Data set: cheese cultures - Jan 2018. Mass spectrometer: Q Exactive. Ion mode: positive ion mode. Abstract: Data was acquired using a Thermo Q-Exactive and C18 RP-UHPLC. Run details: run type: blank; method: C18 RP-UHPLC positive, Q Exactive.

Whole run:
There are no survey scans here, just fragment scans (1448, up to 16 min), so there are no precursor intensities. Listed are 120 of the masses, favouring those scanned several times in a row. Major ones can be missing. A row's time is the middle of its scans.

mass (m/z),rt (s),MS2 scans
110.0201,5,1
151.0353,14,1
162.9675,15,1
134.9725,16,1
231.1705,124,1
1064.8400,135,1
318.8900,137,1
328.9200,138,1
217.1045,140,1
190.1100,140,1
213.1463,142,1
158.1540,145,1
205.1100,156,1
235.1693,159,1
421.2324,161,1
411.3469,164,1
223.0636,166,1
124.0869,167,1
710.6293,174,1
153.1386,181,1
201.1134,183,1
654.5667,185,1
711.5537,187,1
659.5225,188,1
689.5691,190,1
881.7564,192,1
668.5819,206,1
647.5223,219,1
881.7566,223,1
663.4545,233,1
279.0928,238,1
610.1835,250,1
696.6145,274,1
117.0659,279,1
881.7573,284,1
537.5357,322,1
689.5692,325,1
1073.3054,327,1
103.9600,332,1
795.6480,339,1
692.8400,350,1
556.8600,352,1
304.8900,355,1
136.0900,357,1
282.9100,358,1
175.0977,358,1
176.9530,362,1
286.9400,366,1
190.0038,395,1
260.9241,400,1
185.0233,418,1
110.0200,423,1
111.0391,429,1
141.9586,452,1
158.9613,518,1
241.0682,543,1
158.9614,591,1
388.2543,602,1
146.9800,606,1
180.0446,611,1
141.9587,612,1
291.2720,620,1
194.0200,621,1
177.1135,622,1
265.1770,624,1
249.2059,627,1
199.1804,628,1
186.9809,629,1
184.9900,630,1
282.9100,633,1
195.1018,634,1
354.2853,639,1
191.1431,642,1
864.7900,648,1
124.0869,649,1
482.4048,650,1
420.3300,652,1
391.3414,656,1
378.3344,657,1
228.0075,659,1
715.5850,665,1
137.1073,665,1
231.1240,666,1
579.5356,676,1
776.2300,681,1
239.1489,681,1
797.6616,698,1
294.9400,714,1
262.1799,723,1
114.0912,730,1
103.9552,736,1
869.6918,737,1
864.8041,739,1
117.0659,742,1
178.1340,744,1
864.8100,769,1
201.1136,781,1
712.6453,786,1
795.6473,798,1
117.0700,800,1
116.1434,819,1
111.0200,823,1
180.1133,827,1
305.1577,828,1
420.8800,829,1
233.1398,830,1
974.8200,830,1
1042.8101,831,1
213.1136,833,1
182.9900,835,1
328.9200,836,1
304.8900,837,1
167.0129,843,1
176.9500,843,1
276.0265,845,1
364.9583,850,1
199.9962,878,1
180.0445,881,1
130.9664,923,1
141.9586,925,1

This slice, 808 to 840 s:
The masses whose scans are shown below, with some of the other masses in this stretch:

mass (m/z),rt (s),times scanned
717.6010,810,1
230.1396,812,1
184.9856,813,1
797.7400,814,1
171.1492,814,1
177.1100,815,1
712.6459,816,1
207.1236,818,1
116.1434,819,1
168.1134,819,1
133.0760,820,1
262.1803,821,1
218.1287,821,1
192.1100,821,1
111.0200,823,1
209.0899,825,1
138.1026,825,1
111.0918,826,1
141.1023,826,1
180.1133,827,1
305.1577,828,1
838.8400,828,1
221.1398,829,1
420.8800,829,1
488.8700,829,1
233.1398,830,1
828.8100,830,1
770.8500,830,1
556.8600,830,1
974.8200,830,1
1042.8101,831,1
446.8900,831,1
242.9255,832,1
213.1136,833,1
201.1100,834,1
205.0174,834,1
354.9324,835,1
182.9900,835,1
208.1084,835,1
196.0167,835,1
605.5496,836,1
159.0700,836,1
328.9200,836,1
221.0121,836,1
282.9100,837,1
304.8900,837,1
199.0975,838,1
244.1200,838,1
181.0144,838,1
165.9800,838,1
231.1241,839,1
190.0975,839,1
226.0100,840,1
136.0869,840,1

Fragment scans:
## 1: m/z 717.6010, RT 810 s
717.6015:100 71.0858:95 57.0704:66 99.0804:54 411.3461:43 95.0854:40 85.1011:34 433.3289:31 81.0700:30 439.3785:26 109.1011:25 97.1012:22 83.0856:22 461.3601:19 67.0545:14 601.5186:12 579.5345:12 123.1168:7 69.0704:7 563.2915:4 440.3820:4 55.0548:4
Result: Ion C43H82NaO6+, likely [M+Na]+ of C43H82O6; structure open. Likely class: Glycerolipids.
Peak formulas, by exact mass: 55.0548 C4H7+ | 57.0704 C4H9+ | 67.0545 C5H7+ | 69.0704 C5H9+ | 71.0858 C5H11+ | 81.0700 C6H9+ | 83.0856 C6H11+ | 85.1011 C6H13+ | 95.0854 C7H11+ | 97.1012 C7H13+ | 99.0804 C6H11O+ | 109.1011 C8H13+ | 123.1168 C9H15+ | 433.3289 C25H46NaO4+ | 439.3785 C27H51O4+ | 461.3601 C27H50NaO4+ | 601.5186 C37H70NaO4+ | 717.6015 precursor

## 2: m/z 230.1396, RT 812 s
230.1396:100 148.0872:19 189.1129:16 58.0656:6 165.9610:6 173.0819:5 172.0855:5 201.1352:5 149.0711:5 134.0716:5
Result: Composition C12H16N5+; not identified further.
Peak formulas, by exact mass: 58.0656 C3H8N+ | 134.0716 C7H8N3+ | 148.0872 C8H10N3+ | 173.0819 C9H9N4+ | 189.1129 C10H13N4+ | 230.1396 precursor

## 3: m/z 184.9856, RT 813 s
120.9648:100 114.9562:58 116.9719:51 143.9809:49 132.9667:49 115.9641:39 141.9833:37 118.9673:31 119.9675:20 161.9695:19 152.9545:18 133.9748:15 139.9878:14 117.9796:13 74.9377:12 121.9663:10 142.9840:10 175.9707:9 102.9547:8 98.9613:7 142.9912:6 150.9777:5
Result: Reads as inorganic or metal-containing ion.

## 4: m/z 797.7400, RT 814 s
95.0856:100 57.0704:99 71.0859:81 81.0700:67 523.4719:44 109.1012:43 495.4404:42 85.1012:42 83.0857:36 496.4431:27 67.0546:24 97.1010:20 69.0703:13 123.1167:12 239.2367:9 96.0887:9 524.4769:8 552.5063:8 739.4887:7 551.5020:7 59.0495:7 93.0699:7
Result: Low-mass fragments fit 123.1167 C9H15+, 109.1012 C8H13+, 97.1010 C7H13+, 95.0856 C7H11+, 93.0699 C7H9+, 85.1012 C6H13+, 83.0857 C6H11+, 81.0700 C6H9+, 71.0859 C5H11+, 69.0703 C5H9+, 67.0546 C5H7+, 59.0495 C3H7O+, 57.0704 C4H9+.

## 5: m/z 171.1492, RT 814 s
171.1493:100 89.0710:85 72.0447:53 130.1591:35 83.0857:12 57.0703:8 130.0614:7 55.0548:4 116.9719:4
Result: [M+H]+ of C9H18N2O; a weak lead is 3-Cyclohexyl-1,1-dimethylurea, CN(C)C(=O)NC1CCCCC1 or something close to it.
Peak formulas, by exact mass: 55.0548 C4H7+ | 57.0703 C4H9+ | 72.0447 C3H6NO+ | 83.0857 C6H11+ | 89.0710 C3H9N2O+ | 171.1493 precursor
Chance of each structure for C9H18N2O [M+H]+: 3-Cyclohexyl-1,1-dimethylurea, CN(C)C(=O)NC1CCCCC1, p=0.27 | none of these, p=0.73

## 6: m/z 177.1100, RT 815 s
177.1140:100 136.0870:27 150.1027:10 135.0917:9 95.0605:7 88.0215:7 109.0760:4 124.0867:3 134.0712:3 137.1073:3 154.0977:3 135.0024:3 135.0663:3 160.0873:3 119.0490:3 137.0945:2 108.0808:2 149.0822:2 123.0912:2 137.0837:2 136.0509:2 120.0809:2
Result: Low-mass fragments fit 124.0867 C6H10N3+, 123.0912 C7H11N2+, 109.0760 C6H9N2+, 108.0808 C7H10N+, 95.0605 C5H7N2+.

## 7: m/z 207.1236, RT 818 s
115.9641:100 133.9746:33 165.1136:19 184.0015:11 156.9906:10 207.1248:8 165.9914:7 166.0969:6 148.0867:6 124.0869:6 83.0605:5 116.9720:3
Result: Composition C10H15N4O+; not identified further. A better scan would help confirm this. Some main peaks are unassigned, so the spectrum may be mixed.

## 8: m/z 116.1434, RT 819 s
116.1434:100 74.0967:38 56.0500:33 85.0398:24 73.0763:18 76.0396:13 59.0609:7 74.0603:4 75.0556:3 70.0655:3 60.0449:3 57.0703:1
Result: Ion C7H18N+, likely [M+H]+ of C7H17N; structure open.

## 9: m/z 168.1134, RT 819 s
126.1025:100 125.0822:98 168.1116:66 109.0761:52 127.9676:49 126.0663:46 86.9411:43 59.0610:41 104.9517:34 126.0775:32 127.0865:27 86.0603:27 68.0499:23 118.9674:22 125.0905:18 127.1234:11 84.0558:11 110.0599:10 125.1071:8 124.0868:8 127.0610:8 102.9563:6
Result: Mass differences fit C2H2O to 126.1025, C3H6 to 126.0663. Low-mass fragments fit 127.0865 C6H11N2O+, 126.1025 C6H12N3+, 126.0663 C5H8N3O+, 125.1071 C7H13N2+, 125.0822 C5H9N4+, 124.0868 C6H10N3+, 110.0599 C6H8NO+, 109.0761 C6H9N2+, 86.0603 C4H8NO+, 68.0499 C4H6N+, 59.0610 C2H7N2+.

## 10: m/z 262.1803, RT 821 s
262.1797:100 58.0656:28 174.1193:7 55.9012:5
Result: Tentative composition C16H24NO2+.
Peak formulas, by exact mass: 58.0656 C3H8N+ | 262.1797 precursor

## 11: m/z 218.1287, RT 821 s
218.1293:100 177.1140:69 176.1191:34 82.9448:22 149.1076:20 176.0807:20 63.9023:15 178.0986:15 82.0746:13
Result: Composition C12H16N3O+; not identified further. Another ion of the same compound would help confirm this.
Peak formulas, by exact mass: 149.1076 C9H13N2+ | 176.1191 C10H14N3+ | 218.1293 precursor

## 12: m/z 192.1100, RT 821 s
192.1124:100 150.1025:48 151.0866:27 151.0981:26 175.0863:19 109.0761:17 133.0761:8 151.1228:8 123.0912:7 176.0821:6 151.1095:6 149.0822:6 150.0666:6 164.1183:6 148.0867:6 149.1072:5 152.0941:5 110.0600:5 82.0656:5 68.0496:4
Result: Low-mass fragments fit 150.1025 C8H12N3+, 149.0822 C7H9N4+, 148.0867 C8H10N3+, 123.0912 C7H11N2+, 110.0600 C6H8NO+, 109.0761 C6H9N2+, 82.0656 C5H8N+, 68.0496 C4H6N+.

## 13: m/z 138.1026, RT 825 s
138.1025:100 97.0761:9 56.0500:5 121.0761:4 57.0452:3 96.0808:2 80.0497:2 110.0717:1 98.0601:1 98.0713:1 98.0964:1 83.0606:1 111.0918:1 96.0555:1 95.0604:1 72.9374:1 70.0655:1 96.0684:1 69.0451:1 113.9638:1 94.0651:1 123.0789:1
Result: Composition C7H12N3+; not identified further.
Peak formulas, by exact mass: 56.0500 C3H6N+ | 57.0452 C2H5N2+ | 69.0451 C3H5N2+ | 70.0655 C4H8N+ | 80.0497 C5H6N+ | 83.0606 C4H7N2+ | 94.0651 C6H8N+ | 95.0604 C5H7N2+ | 96.0555 C4H6N3+ | 96.0808 C6H10N+ | 97.0761 C5H9N2+ | 98.0713 C4H8N3+ | 98.0964 C6H12N+ | 110.0717 C5H8N3+ | 111.0918 C6H11N2+ | 121.0761 C7H9N2+ | 138.1025 precursor

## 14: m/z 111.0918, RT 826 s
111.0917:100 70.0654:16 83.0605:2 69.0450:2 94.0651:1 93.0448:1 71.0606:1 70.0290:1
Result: Composition C6H11N2+; not identified further.
Peak formulas, by exact mass: 69.0450 C3H5N2+ | 70.0654 C4H8N+ | 83.0605 C4H7N2+ | 94.0651 C6H8N+ | 111.0917 precursor

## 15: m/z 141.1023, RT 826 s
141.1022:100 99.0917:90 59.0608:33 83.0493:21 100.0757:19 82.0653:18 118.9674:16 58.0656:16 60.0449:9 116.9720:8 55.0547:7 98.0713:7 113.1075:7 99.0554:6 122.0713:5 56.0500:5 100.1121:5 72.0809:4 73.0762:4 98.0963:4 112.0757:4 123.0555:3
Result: Composition C7H13N2O+; not identified further.
Peak formulas, by exact mass: 55.0547 C4H7+ | 56.0500 C3H6N+ | 58.0656 C3H8N+ | 59.0608 C2H7N2+ | 60.0449 C2H6NO+ | 72.0809 C4H10N+ | 73.0762 C3H9N2+ | 82.0653 C5H8N+ | 83.0493 C5H7O+ | 98.0963 C6H12N+ | 99.0554 C4H7N2O+ | 99.0917 C5H11N2+ | 100.0757 C5H10NO+ | 112.0757 C6H10NO+ | 113.1075 C6H13N2+ | 141.1022 precursor

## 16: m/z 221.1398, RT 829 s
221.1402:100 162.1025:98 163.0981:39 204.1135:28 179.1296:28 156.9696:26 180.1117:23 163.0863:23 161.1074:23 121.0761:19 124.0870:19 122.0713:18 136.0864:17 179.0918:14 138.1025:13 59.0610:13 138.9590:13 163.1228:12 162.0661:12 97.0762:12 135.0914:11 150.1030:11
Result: Tentative composition C11H17N4O+.
Peak formulas, by exact mass: 59.0610 C2H7N2+ | 97.0762 C5H9N2+ | 121.0761 C7H9N2+ | 122.0713 C6H8N3+ | 124.0870 C6H10N3+ | 135.0914 C8H11N2+ | 136.0864 C7H10N3+ | 138.1025 C7H12N3+ | 150.1030 C8H12N3+ | 161.1074 C10H13N2+ | 162.0661 C8H8N3O+ | 162.1025 C9H12N3+ | 163.0863 C9H11N2O+ | 163.0981 C8H11N4+ | 163.1228 C10H15N2+ | 179.0918 C8H11N4O+ | 179.1296 C9H15N4+ | 204.1135 C11H14N3O+ | 221.1402 precursor

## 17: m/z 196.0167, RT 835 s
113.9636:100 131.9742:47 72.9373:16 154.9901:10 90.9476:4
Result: Reads as inorganic or metal-containing ion.

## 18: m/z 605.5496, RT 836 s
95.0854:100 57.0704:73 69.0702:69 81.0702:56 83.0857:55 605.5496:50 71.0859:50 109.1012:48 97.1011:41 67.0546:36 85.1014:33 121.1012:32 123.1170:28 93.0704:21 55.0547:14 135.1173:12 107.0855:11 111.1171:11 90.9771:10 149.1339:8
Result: Ion C39H73O4+, likely [M+H-H2O]+ of C39H74O5; structure open. Likely class: Glycerolipids.
Peak formulas, by exact mass: 55.0547 C4H7+ | 57.0704 C4H9+ | 67.0546 C5H7+ | 69.0702 C5H9+ | 71.0859 C5H11+ | 81.0702 C6H9+ | 83.0857 C6H11+ | 85.1014 C6H13+ | 93.0704 C7H9+ | 95.0854 C7H11+ | 97.1011 C7H13+ | 107.0855 C8H11+ | 109.1012 C8H13+ | 111.1171 C8H15+ | 121.1012 C9H13+ | 123.1170 C9H15+ | 135.1173 C10H15+ | 605.5496 precursor

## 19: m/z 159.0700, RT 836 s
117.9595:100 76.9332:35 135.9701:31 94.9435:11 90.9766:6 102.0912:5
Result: Reads as inorganic or metal-containing ion.

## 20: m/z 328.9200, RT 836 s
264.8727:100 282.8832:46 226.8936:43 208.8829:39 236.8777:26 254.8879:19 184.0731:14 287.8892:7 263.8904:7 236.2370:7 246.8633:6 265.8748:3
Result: Reads as inorganic or metal-containing ion.

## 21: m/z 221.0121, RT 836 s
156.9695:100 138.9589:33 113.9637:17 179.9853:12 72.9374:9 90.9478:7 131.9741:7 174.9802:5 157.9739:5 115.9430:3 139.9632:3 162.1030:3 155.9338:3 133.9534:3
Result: Reads as inorganic or metal-containing ion.

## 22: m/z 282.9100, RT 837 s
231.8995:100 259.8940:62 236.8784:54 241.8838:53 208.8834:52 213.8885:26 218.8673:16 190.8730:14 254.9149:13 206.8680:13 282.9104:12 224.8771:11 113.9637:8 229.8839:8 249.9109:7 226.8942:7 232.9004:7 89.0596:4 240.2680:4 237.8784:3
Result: Reads as inorganic or metal-containing ion.

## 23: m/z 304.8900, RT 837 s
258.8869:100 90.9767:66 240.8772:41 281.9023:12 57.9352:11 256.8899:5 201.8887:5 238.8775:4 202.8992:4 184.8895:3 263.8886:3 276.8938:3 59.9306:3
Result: Reads as inorganic or metal-containing ion.

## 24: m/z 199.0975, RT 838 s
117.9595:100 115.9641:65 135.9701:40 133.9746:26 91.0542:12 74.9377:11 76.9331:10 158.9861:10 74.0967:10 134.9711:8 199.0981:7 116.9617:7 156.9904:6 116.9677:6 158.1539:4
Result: Low-mass fragments fit 91.0542 C7H7+.

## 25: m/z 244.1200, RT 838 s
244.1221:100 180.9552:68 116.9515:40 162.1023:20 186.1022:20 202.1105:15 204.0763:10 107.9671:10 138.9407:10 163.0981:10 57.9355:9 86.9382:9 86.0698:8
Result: Mass differences fit C2H2O to 202.1105. Low-mass fragments fit 162.1023 C9H12N3+.

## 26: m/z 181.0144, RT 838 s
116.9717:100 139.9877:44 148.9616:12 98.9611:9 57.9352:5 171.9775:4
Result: Reads as inorganic or metal-containing ion.

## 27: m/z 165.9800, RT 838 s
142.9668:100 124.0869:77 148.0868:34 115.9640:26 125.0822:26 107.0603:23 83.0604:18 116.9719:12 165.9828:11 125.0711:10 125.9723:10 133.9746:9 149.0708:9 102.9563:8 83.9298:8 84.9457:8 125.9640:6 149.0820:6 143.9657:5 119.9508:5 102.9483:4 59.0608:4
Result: Unassigned.

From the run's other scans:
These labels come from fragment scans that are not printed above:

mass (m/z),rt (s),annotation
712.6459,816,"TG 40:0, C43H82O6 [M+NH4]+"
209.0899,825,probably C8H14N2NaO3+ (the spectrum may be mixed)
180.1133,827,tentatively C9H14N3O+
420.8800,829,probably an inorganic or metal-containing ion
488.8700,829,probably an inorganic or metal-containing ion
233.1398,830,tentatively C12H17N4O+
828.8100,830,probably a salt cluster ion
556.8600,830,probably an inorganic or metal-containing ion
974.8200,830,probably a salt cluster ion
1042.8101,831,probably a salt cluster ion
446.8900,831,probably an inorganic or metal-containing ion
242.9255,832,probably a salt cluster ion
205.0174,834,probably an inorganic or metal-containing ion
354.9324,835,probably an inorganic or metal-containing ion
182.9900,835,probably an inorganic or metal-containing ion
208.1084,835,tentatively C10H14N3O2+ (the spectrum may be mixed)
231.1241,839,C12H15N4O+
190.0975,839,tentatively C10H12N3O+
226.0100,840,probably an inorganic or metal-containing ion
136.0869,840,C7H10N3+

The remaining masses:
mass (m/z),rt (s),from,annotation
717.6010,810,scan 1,probably C43H82O6 [M+Na]+
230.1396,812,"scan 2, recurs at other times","C12H16N5+ (perhaps background, or a peak's tail)"
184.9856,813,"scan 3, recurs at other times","probably an inorganic or metal-containing ion (perhaps background, or a peak's tail)"
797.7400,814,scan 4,unlabelled
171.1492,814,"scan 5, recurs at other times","tentatively 3-Cyclohexyl-1,1-dimethylurea or an isomer, C9H18N2O [M+H]+ (perhaps background, or a peak's tail)"
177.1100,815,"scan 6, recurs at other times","unlabelled (perhaps background, or a peak's tail)"
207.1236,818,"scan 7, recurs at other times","probably C10H15N4O+ (the spectrum may be mixed) (perhaps background, or a peak's tail)"
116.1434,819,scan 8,probably C7H17N [M+H]+
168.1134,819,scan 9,unlabelled
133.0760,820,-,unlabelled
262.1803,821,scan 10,tentatively C16H24NO2+
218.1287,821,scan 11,probably C12H16N3O+
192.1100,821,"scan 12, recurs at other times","unlabelled (perhaps background, or a peak's tail)"
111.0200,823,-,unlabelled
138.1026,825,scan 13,C7H12N3+
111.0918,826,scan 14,C6H11N2+
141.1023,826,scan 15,C7H13N2O+
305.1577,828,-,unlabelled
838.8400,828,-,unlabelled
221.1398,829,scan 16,tentatively C11H17N4O+
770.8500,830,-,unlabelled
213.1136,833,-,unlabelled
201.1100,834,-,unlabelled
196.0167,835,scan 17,probably an inorganic or metal-containing ion
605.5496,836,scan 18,probably C39H74O5 [M+H-H2O]+
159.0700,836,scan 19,probably an inorganic or metal-containing ion
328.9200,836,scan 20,probably an inorganic or metal-containing ion
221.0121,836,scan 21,probably an inorganic or metal-containing ion
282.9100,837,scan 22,probably an inorganic or metal-containing ion
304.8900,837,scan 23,probably an inorganic or metal-containing ion
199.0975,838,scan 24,unlabelled
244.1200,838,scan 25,unlabelled
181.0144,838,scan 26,probably an inorganic or metal-containing ion
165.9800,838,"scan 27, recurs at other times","unlabelled (perhaps background, or a peak's tail)"